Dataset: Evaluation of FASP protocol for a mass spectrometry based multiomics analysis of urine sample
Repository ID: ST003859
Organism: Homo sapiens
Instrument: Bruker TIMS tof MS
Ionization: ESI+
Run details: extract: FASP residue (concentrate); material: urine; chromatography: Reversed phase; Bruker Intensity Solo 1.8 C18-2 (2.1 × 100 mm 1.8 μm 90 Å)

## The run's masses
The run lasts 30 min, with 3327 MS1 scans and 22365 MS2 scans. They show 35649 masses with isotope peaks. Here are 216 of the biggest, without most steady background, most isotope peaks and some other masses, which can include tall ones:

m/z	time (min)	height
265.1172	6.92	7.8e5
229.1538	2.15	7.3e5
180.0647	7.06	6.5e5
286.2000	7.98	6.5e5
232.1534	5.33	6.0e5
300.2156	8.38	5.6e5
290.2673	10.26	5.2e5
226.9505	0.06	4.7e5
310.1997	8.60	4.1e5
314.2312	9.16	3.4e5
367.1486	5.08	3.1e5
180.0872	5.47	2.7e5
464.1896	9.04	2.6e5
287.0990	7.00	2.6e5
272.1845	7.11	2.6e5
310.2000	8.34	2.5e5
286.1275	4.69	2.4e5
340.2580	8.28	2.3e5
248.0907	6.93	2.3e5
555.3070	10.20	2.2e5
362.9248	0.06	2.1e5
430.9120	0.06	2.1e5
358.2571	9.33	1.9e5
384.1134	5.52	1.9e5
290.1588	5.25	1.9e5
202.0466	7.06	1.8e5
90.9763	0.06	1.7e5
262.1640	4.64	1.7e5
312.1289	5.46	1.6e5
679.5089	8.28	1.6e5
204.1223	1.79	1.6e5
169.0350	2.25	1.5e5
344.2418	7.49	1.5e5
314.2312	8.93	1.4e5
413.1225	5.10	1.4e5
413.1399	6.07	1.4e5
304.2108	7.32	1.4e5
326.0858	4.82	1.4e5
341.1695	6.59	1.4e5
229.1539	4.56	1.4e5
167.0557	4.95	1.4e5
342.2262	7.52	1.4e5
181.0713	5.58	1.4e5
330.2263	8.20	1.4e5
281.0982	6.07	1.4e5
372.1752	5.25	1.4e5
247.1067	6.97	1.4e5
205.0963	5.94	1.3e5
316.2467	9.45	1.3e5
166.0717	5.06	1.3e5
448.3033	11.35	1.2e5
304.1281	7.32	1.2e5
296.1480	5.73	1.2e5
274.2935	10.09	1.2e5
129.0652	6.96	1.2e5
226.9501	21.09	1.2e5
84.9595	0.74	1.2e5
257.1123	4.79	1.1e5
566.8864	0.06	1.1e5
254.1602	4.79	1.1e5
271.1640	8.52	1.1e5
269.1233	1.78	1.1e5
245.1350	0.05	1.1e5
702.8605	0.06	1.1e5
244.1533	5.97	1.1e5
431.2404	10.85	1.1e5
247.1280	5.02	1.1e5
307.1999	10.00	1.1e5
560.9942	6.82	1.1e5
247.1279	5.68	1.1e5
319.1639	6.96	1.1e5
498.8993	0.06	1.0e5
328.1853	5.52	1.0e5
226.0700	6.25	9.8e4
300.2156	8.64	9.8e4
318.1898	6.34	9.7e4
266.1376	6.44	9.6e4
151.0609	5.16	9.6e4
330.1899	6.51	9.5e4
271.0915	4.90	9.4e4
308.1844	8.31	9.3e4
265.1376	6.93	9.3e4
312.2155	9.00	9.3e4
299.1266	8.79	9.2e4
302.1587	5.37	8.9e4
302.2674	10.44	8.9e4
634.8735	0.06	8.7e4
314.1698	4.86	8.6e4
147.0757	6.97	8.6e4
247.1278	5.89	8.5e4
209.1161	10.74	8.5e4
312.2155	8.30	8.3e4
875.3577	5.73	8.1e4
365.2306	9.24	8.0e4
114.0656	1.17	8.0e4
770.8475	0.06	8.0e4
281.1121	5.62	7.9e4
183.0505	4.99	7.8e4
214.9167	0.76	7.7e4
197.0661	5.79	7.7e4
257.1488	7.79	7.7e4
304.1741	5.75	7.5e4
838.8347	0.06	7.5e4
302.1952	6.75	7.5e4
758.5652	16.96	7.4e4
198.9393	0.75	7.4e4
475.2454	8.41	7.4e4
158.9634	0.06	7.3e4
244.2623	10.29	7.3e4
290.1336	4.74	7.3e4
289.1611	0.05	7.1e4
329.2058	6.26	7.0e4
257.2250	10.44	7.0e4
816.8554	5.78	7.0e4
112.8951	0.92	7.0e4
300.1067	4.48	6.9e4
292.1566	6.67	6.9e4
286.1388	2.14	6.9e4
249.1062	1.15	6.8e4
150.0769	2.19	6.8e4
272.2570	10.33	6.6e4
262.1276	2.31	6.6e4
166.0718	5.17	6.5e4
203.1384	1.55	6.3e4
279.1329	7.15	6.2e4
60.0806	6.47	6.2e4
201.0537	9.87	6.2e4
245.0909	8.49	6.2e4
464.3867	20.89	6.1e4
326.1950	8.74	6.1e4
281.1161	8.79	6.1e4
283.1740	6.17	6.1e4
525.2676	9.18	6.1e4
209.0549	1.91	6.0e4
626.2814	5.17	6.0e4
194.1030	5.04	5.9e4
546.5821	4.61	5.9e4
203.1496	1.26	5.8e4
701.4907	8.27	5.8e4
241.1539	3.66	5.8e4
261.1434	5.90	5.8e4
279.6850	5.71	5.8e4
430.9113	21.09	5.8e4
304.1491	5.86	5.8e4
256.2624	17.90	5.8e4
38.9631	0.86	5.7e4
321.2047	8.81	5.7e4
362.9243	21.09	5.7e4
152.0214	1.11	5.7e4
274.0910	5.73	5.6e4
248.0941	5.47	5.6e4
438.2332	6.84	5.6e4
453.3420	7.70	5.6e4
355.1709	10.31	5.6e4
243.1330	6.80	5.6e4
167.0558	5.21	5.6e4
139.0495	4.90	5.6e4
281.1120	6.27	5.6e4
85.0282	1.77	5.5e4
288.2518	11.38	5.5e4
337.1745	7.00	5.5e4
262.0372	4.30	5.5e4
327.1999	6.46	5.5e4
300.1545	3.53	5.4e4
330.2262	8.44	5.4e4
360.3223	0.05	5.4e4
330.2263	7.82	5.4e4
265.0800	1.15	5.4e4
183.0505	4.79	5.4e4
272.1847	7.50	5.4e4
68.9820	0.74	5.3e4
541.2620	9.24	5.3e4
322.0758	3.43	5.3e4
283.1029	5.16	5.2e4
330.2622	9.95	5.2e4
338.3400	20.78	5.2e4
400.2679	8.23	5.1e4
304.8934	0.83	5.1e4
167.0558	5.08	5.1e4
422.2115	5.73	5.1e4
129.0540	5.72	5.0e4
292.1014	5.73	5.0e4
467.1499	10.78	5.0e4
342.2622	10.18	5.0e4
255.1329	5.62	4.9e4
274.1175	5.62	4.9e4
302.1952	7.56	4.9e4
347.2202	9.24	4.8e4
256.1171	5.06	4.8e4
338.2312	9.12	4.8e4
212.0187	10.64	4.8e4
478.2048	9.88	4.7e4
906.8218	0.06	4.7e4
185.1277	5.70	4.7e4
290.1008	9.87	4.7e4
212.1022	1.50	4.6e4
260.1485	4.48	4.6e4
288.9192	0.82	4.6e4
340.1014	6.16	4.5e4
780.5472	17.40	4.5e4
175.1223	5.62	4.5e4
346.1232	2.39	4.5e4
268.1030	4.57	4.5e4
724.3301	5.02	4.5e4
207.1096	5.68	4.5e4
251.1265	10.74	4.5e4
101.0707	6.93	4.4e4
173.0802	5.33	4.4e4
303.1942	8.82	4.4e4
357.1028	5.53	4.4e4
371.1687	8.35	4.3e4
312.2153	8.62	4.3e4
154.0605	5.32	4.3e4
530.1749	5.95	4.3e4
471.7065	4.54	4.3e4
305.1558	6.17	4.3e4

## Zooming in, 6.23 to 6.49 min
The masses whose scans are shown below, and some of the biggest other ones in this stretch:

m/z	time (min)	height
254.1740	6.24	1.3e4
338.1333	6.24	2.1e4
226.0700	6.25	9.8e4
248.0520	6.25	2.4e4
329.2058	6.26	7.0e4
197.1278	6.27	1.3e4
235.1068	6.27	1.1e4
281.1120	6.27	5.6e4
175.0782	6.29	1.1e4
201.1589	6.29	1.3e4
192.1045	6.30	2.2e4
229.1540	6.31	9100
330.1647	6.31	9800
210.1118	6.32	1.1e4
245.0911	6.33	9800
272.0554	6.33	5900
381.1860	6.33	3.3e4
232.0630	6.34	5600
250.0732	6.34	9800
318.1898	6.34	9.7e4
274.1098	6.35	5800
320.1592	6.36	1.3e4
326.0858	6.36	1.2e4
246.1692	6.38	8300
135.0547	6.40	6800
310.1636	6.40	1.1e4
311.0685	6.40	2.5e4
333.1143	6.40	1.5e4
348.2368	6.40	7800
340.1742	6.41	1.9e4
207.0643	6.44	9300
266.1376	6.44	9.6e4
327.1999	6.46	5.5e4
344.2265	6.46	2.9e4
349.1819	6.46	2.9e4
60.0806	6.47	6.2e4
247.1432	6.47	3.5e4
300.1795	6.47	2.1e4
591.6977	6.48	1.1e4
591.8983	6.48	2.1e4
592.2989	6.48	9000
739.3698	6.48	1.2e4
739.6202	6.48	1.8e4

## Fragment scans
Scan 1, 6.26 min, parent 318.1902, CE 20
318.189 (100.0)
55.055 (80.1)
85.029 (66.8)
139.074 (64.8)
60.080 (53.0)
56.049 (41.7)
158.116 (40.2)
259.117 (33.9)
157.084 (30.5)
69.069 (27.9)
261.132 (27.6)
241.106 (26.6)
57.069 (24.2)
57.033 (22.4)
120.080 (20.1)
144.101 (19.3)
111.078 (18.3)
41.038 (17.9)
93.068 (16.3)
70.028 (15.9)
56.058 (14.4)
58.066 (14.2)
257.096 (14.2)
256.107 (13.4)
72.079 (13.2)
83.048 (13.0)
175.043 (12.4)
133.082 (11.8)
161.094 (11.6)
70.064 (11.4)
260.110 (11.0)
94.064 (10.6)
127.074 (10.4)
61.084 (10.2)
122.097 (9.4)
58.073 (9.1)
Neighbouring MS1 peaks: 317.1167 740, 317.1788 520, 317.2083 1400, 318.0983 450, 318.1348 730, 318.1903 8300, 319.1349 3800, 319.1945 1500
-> Level 3: CAR 8:1;O2 | C15H27NO6 | [M+H]+.
Peak assignments: 318.189 precursor; 261.132 C12H21O6+ loss of C3H7N; 259.117 C12H19O6+ loss of C3H9N; 241.106 C12H17O5+; 158.116 C8H16NO2+; 144.101 C7H14NO2+; 139.074 C8H11O2+; 127.074 C7H11O2+; 122.097 C8H12N+; 120.080 C8H10N+; 94.064 C6H8N+; 85.029 C4H5O2+; 83.048 C5H7O+; 70.064 C4H8N+; 70.028 C3H4NO+; 60.080 C3H10N+; 58.066 C3H8N+; 57.069 C4H9+; 57.033 C3H5O+; 56.049 C3H6N+; 55.055 C4H7+; 41.038 C3H5+

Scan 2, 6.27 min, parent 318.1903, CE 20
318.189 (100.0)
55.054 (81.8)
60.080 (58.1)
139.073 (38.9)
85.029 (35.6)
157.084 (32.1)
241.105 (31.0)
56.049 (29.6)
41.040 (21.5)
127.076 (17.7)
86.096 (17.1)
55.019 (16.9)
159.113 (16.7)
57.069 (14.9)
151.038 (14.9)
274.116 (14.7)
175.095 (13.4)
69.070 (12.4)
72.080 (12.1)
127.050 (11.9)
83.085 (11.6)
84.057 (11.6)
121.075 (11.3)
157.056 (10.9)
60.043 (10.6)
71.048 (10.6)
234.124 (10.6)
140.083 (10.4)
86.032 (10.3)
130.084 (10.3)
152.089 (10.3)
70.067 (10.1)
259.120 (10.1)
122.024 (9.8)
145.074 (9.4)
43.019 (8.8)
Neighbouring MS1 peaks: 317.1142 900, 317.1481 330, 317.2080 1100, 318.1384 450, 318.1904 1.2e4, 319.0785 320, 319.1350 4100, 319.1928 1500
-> [M+H]+ of CAR 8:1;O2, C15H27NO6 (rule-based lipid annotation). Only the carbons, unsaturation and extra oxygens of the chain are known.
Peak assignments: 318.189 precursor; 234.124 C14H18O3+•; 151.038 C8H7O3+; 127.076 C7H11O2+; 86.096 C5H12N+; 85.029 C4H5O2+; 83.085 C6H11+; 72.080 C4H10N+; 71.048 C4H7O+; 69.070 C5H9+; 60.080 C3H10N+; 57.069 C4H9+; 56.049 C3H6N+; 55.054 C4H7+

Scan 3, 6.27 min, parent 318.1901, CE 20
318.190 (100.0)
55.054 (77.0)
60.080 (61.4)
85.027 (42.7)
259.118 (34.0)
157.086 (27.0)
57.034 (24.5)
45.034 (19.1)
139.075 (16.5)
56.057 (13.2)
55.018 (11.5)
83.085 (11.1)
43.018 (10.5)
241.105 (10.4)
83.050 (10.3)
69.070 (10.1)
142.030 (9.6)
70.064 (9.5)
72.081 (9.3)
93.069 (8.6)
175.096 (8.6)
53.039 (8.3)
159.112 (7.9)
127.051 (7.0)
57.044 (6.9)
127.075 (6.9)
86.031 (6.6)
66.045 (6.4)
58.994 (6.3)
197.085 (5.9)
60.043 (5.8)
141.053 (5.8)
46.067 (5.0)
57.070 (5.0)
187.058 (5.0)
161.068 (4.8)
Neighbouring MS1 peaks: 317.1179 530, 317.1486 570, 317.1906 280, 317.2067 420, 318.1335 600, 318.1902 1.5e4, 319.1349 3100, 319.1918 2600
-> acylcarnitine; CAR 8:1;O2; C15H27NO6; [M+H]+.
Peak assignments: 318.190 precursor; 175.096 C8H15O4+; 157.086 C8H13O3+; 139.075 C8H11O2+; 127.075 C7H11O2+; 93.069 C7H9+; 83.085 C6H11+; 83.050 C5H7O+; 72.081 C4H10N+; 69.070 C5H9+; 60.080 C3H10N+; 57.070 C4H9+; 57.034 C3H5O+; 55.054 C4H7+; 55.018 C3H3O+; 53.039 C4H5+; 45.034 C2H5O+; 43.018 C2H3O+

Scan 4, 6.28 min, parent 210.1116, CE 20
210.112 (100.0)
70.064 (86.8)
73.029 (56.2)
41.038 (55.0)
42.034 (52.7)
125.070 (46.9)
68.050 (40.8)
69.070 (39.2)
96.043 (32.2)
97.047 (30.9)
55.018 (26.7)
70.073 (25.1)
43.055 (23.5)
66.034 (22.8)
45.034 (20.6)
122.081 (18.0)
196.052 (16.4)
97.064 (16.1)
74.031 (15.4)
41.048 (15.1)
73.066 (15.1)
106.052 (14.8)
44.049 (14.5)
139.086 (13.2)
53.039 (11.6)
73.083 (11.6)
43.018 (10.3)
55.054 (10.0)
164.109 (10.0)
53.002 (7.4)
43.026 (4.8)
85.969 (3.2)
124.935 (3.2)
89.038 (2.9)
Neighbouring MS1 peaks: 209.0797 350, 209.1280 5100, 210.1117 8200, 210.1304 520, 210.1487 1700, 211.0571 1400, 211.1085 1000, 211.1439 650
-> Composition C11H16NO3+; not identified further. (p = 0.97).
Peak assignments: 210.112 precursor; 122.081 C4H12NO3+ loss of C7H4; 97.064 C6H9O+; 73.029 C3H5O2+; 70.064 C4H8N+; 69.070 C5H9+; 68.050 C4H6N+; 66.034 C4H4N+; 55.054 C4H7+; 55.018 C3H3O+; 53.039 C4H5+; 53.002 C3HO+; 45.034 C2H5O+; 44.049 C2H6N+; 43.055 C3H7+; 43.018 C2H3O+; 42.034 C2H4N+; 41.038 C3H5+

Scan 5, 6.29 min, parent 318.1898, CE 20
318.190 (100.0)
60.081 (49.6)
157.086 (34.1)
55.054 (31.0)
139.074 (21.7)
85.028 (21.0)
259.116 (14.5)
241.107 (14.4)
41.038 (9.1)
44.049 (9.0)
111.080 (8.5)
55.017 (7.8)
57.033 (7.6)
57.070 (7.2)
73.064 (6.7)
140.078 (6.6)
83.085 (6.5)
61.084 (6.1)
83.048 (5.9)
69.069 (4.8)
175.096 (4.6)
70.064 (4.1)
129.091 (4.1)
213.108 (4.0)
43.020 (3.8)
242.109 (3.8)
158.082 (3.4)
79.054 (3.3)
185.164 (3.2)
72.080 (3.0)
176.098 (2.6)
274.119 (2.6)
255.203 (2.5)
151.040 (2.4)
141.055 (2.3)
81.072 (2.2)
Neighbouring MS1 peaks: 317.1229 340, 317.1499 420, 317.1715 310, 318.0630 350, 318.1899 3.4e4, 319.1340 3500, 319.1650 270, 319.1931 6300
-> [M+H]+ of CAR 8:1;O2, C15H27NO6 (rule-based lipid annotation).
Peak assignments: 318.190 precursor; 259.116 C12H19O6+ loss of C3H9N; 241.107 C12H17O5+; 175.096 C8H15O4+; 157.086 C8H13O3+; 141.055 C7H9O3+; 139.074 C8H11O2+; 129.091 C7H13O2+; 111.080 C7H11O+; 85.028 C4H5O2+; 83.085 C6H11+; 83.048 C5H7O+; 79.054 C6H7+; 73.064 C4H9O+; 72.080 C4H10N+; 69.069 C5H9+; 60.081 C3H10N+; 57.070 C4H9+; 57.033 C3H5O+; 55.054 C4H7+; 55.017 C3H3O+; 44.049 C2H6N+; 41.038 C3H5+

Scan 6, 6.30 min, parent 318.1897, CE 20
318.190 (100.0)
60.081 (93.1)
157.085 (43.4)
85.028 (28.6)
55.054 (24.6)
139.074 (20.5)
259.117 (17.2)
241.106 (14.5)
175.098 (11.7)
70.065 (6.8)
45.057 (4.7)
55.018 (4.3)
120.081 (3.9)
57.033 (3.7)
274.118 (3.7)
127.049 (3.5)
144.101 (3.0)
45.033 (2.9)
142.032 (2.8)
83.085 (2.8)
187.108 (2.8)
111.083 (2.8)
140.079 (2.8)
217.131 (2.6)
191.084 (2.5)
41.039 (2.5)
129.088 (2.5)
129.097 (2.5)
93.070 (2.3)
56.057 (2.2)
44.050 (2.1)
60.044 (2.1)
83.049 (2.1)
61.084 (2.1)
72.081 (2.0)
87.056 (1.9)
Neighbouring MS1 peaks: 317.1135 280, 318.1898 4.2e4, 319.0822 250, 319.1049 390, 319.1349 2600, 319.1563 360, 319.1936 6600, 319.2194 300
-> Composition C15H28NO6+; not identified further. (p = 1.00).
Peak assignments: 318.190 precursor; 259.117 C12H19O6+ loss of C3H9N; 241.106 C12H17O5+; 157.085 C8H13O3+; 139.074 C8H11O2+; 120.081 C8H10N+; 85.028 C4H5O2+; 70.065 C4H8N+; 60.081 C3H10N+; 57.033 C3H5O+; 55.054 C4H7+; 55.018 C3H3O+

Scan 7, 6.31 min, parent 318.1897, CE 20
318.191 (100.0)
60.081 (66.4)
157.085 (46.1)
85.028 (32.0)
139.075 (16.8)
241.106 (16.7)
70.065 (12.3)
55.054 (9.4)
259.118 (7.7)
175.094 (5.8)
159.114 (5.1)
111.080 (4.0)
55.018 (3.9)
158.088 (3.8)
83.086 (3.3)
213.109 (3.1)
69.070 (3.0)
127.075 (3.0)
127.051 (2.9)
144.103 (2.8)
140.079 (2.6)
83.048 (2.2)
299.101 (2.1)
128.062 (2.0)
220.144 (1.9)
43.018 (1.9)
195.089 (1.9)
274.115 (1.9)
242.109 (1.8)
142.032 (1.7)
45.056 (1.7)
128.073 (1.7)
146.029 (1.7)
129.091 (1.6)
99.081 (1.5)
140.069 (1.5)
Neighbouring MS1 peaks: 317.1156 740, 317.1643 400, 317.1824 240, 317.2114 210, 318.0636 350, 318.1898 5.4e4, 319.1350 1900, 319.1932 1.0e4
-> CAR 8:1;O2, C15H27NO6, [M+H]+; acylcarnitine by its class-specific fragments.
Peak assignments: 318.191 precursor; 241.106 C12H17O5+; 157.085 C8H13O3+; 139.075 C8H11O2+; 127.075 C7H11O2+; 111.080 C7H11O+; 85.028 C4H5O2+; 70.065 C4H8N+; 69.070 C5H9+; 60.081 C3H10N+; 55.054 C4H7+; 55.018 C3H3O+

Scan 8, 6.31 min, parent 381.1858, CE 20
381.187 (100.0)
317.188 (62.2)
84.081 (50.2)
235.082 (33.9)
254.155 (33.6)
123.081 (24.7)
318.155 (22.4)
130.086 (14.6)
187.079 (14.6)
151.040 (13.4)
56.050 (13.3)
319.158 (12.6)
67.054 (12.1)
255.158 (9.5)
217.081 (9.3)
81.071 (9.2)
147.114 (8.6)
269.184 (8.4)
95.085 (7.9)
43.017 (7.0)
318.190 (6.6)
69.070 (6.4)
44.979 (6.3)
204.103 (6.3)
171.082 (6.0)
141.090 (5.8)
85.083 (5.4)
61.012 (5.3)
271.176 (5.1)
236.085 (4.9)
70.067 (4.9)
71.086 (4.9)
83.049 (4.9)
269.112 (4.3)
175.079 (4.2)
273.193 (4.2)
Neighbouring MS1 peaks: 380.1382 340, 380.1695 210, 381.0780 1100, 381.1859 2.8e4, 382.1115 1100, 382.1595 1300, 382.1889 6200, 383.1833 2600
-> By mass alone: 130.086 C6H12NO2+, 95.085 C7H11+, 84.081 C5H10N+, 83.049 C5H7O+, 71.086 C5H11+, 69.070 C5H9+, 67.054 C5H7+, 56.050 C3H6N+. Often a marker: 84.081 (lysine or pipecolate immonium); isomers are possible. No confident formula. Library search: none.

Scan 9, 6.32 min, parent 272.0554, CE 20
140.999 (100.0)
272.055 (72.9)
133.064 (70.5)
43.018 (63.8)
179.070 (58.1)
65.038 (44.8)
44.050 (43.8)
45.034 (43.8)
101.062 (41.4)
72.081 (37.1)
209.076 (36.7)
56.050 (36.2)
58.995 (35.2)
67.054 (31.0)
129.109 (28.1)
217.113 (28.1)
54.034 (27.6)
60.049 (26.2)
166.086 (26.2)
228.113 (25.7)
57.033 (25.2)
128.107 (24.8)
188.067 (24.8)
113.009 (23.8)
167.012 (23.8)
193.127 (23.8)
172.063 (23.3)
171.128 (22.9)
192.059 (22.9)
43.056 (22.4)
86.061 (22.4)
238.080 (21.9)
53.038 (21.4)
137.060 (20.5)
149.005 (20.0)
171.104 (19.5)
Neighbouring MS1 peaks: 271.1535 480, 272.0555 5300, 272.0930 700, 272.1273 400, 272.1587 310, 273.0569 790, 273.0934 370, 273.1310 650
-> By mass alone: 67.054 C5H7+, 65.038 C5H5+, 57.033 C3H5O+, 54.034 C3H4N+, 53.038 C4H5+, 44.050 C2H6N+, 43.018 C2H3O+. No confident formula. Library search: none.

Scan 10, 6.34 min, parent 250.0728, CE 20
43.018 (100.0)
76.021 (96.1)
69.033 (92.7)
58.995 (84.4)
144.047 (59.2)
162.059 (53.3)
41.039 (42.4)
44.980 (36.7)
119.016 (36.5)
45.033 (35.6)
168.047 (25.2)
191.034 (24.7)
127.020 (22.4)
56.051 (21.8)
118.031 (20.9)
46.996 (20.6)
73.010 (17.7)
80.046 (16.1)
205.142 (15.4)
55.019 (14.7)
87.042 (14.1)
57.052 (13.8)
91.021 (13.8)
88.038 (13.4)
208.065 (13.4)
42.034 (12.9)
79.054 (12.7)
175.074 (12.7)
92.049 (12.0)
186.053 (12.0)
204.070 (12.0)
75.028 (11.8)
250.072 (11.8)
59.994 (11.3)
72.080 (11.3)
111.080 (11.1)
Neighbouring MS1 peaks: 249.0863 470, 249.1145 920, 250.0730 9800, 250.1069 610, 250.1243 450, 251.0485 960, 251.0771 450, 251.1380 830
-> Losses from the precursor: C5H8O4 to 118.031. Ranked ion formulas (unconfirmed): C9H16NO5S+ 0.87. The first would be C9H15NO5S as [M+H]+. If C9H16NO5S+: fragment formulas: 168.047 C8H10NOS+, 144.047 C6H10NOS+, 127.020 C6H7OS+, 119.016 C4H7O2S+, 118.031 C4H8NOS+, 111.080 C7H11O+, 92.049 C6H6N+, 91.021 C3H7OS+, 88.038 C3H6NO2+, 79.054 C6H7+, 76.021 C2H6NS+, 73.010 C3H5S+, 72.080 C4H10N+, 69.033 C4H5O+, 58.995 C2H3S+, 45.033 C2H5O+, 44.980 CHS+, 43.018 C2H3O+, 42.034 C2H4N+, 41.039 C3H5+. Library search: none.

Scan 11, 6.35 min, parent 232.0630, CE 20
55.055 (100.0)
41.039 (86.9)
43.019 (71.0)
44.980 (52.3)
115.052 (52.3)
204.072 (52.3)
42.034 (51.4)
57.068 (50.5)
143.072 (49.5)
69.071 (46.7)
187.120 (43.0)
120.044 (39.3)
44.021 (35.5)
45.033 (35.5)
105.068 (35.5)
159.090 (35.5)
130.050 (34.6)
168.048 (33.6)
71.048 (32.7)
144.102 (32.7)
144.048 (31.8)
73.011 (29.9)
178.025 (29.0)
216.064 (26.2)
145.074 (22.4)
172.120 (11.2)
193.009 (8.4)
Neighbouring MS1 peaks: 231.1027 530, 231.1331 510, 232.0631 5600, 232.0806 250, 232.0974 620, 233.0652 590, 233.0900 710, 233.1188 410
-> Losses from the precursor: CH2O2 + H2O to 168.048. By mass alone: 55.055 C4H7+, 45.033 C2H5O+, 42.034 C2H4N+, 41.039 C3H5+. No confident formula. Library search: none.

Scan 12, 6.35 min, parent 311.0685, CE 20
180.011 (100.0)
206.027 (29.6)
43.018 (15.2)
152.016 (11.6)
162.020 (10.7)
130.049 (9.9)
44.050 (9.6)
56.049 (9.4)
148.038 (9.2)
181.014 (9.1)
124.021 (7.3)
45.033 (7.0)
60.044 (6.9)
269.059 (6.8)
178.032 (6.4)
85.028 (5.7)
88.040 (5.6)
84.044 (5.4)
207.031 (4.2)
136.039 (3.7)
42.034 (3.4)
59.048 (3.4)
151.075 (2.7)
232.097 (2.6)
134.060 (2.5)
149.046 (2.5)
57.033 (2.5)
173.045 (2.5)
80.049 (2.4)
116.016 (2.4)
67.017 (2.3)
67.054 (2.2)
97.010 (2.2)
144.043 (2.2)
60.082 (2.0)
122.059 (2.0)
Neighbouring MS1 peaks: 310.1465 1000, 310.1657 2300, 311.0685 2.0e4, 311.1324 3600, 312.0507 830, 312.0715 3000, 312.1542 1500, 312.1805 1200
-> C13H15N2O5S+; most likely C13H14N2O5S as [M+H]+. No structure assigned. (p = 0.95).
Peak assignments: 206.027 C10H8NO2S+; 180.011 C8H6NO2S+; 178.032 C9H8NOS+; 152.016 C7H6NOS+; 148.038 C8H6NO2+; 130.049 C5H8NO3+; 124.021 C6H6NS+; 88.040 C3H6NO2+; 85.028 C4H5O2+; 84.044 C4H6NO+; 60.044 C2H6NO+; 56.049 C3H6N+; 45.033 C2H5O+; 44.050 C2H6N+; 43.018 C2H3O+

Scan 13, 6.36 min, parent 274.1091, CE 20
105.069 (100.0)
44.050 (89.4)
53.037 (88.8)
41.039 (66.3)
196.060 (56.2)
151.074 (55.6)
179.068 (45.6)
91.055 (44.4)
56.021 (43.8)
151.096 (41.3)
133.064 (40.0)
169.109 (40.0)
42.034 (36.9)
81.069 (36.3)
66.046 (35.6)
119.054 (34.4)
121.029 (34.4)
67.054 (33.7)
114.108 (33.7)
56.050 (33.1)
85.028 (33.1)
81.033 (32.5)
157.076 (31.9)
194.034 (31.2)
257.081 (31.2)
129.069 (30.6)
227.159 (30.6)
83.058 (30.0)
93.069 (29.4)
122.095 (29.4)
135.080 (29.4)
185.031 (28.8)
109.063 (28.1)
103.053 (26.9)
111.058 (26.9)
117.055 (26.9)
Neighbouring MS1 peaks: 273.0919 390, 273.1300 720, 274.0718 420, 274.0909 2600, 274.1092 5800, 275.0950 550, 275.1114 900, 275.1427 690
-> By mass alone: 135.080 C9H11O+, 129.069 C10H9+, 122.095 C8H12N+, 105.069 C8H9+, 103.053 C8H7+, 85.028 C4H5O2+, 81.033 C5H5O+, 67.054 C5H7+, 56.050 C3H6N+, 44.050 C2H6N+, 42.034 C2H4N+, 41.039 C3H5+. No confident formula. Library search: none.

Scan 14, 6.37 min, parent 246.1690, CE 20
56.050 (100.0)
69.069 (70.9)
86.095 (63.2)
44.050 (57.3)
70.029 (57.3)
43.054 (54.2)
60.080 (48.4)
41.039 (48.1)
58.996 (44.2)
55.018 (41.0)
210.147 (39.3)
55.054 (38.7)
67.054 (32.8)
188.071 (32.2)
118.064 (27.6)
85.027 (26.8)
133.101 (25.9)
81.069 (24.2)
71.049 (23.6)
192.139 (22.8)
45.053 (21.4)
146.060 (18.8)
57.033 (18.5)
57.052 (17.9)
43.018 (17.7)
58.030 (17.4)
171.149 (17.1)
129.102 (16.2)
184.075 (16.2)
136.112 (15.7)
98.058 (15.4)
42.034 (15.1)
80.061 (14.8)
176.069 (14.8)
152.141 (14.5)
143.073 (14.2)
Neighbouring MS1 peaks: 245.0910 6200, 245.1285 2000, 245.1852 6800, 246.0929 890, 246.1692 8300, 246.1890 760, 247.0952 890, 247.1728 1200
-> Composition C12H24NO4+; not identified further. (p = 0.91).
Peak assignments: 136.112 C9H14N+; 133.101 C10H13+; 118.064 C8H8N+; 86.095 C5H12N+; 81.069 C6H9+; 71.049 C4H7O+; 70.029 C3H4NO+; 69.069 C5H9+; 67.054 C5H7+; 60.080 C3H10N+; 57.033 C3H5O+; 56.050 C3H6N+; 55.054 C4H7+; 55.018 C3H3O+; 44.050 C2H6N+; 43.054 C3H7+; 43.018 C2H3O+; 42.034 C2H4N+; 41.039 C3H5+

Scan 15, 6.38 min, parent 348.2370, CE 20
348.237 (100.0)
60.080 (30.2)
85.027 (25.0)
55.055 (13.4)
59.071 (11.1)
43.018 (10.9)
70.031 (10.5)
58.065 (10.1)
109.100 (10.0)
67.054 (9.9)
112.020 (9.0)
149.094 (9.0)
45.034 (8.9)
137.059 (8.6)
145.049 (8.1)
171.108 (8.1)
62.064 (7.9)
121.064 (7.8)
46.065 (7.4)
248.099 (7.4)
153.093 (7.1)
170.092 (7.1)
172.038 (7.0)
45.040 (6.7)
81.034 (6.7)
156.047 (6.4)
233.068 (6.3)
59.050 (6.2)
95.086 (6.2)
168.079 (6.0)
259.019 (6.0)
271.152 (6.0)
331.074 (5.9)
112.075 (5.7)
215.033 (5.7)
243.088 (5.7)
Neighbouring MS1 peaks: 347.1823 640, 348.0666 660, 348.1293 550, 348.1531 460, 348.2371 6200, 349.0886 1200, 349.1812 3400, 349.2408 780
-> [M+H]+ of CAR 10:0;O2, C17H33NO6 (rule-based lipid annotation). The places of the oxygens and of any double bond are not determined.
Peak assignments: 348.237 precursor; 271.152 C14H23O5+; 145.049 C6H9O4+; 137.059 C8H9O2+; 121.064 C8H9O+; 112.075 C6H10NO+; 109.100 C8H13+; 95.086 C7H11+; 81.034 C5H5O+; 67.054 C5H7+; 60.080 C3H10N+; 59.050 C3H7O+; 58.065 C3H8N+; 55.055 C4H7+; 46.065 C2H8N+; 45.034 C2H5O+; 43.018 C2H3O+

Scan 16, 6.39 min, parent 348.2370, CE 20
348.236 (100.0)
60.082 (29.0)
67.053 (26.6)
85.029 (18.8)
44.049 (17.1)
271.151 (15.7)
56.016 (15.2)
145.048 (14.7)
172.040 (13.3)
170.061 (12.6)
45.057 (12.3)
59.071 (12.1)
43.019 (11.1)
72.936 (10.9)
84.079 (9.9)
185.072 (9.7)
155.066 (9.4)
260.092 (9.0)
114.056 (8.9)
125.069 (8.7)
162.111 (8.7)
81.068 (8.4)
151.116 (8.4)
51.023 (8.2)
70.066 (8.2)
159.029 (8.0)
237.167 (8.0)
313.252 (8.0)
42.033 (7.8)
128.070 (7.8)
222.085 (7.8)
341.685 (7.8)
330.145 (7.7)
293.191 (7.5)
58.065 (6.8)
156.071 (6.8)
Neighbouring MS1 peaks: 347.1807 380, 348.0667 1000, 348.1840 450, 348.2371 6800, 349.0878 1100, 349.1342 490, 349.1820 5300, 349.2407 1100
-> By mass alone: 67.053 C5H7+, 58.065 C3H8N+, 44.049 C2H6N+, 42.033 C2H4N+. No confident formula. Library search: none.

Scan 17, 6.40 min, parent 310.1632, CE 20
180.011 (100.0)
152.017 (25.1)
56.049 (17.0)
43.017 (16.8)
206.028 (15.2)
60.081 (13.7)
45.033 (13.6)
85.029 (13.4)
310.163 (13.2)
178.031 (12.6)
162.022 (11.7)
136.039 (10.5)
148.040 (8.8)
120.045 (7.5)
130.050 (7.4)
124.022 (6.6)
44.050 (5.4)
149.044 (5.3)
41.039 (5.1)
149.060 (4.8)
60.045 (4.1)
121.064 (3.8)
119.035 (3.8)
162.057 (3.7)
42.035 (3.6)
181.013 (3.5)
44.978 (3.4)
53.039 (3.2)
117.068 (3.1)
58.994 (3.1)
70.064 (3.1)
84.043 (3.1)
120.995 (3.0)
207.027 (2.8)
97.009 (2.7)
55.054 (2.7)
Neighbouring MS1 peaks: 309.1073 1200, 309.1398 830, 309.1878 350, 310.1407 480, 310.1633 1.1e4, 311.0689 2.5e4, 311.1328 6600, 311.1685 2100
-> By mass alone: 149.044 C5H9O5+, 130.050 C5H8NO3+, 85.029 C4H5O2+, 60.081 C3H10N+, 56.049 C3H6N+, 45.033 C2H5O+, 43.017 C2H3O+, 41.039 C3H5+. No confident formula. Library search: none.

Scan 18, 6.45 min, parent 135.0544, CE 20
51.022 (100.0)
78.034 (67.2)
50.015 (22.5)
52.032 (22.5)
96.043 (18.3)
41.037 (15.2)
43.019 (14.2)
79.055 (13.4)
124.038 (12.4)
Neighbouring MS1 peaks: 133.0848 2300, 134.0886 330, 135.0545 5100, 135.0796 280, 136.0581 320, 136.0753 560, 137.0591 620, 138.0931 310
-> Tentative composition C7H7N2O+. The call may need more than this one scan. (p = 0.84).
Peak assignments: 96.043 C5H6NO+ loss of C2HN; 79.055 C6H7+ loss of CN2O; 78.034 C5H4N+ loss of C2H3NO; 51.022 C4H3+ loss of C3H4N2O; 50.015 C4H2+•; 43.019 C2H3O+ loss of C5H4N2

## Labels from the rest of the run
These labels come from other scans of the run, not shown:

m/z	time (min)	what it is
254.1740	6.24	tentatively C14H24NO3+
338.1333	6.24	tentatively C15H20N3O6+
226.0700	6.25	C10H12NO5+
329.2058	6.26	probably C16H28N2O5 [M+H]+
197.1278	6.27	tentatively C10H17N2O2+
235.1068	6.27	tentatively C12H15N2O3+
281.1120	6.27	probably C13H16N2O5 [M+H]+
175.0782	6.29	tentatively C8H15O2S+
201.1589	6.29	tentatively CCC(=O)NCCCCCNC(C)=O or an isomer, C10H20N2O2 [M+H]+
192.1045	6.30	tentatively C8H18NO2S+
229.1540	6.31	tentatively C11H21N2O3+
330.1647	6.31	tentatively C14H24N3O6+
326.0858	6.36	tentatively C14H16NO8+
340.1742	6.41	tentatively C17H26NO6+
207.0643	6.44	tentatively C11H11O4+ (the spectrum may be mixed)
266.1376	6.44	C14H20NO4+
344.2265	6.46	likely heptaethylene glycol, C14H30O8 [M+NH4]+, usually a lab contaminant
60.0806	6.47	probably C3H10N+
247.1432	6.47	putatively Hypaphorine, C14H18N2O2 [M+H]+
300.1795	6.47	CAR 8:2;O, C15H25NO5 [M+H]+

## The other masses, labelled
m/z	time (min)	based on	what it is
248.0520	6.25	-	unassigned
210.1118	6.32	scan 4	C11H16NO3+
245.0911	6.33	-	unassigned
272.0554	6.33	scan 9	unassigned
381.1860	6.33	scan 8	unassigned
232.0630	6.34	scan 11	unassigned
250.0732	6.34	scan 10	unassigned
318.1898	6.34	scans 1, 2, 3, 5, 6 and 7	CAR 8:1;O2, C15H27NO6 [M+H]+
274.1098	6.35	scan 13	unassigned
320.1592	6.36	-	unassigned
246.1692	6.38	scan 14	C12H24NO4+
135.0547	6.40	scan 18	tentatively C7H7N2O+
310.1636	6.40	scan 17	unassigned
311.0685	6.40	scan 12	probably C13H14N2O5S [M+H]+
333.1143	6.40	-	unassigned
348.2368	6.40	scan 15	CAR 10:0;O2, C17H33NO6 [M+H]+
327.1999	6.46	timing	probably [M+H]+ of the molecule that gives 344.2265 (likely heptaethylene glycol), usually a lab contaminant
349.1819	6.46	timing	probably [M+Na]+ of the molecule that gives 344.2265 (likely heptaethylene glycol), usually a lab contaminant
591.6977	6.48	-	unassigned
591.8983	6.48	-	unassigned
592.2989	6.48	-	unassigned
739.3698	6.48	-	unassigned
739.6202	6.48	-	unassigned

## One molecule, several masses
- At 6.46 min, 3 masses probably come from one molecule, likely heptaethylene glycol (C14H30O8), usually a lab contaminant: 344.2265 [M+NH4]+, 327.1999 [M+H]+ and 349.1819 [M+Na]+.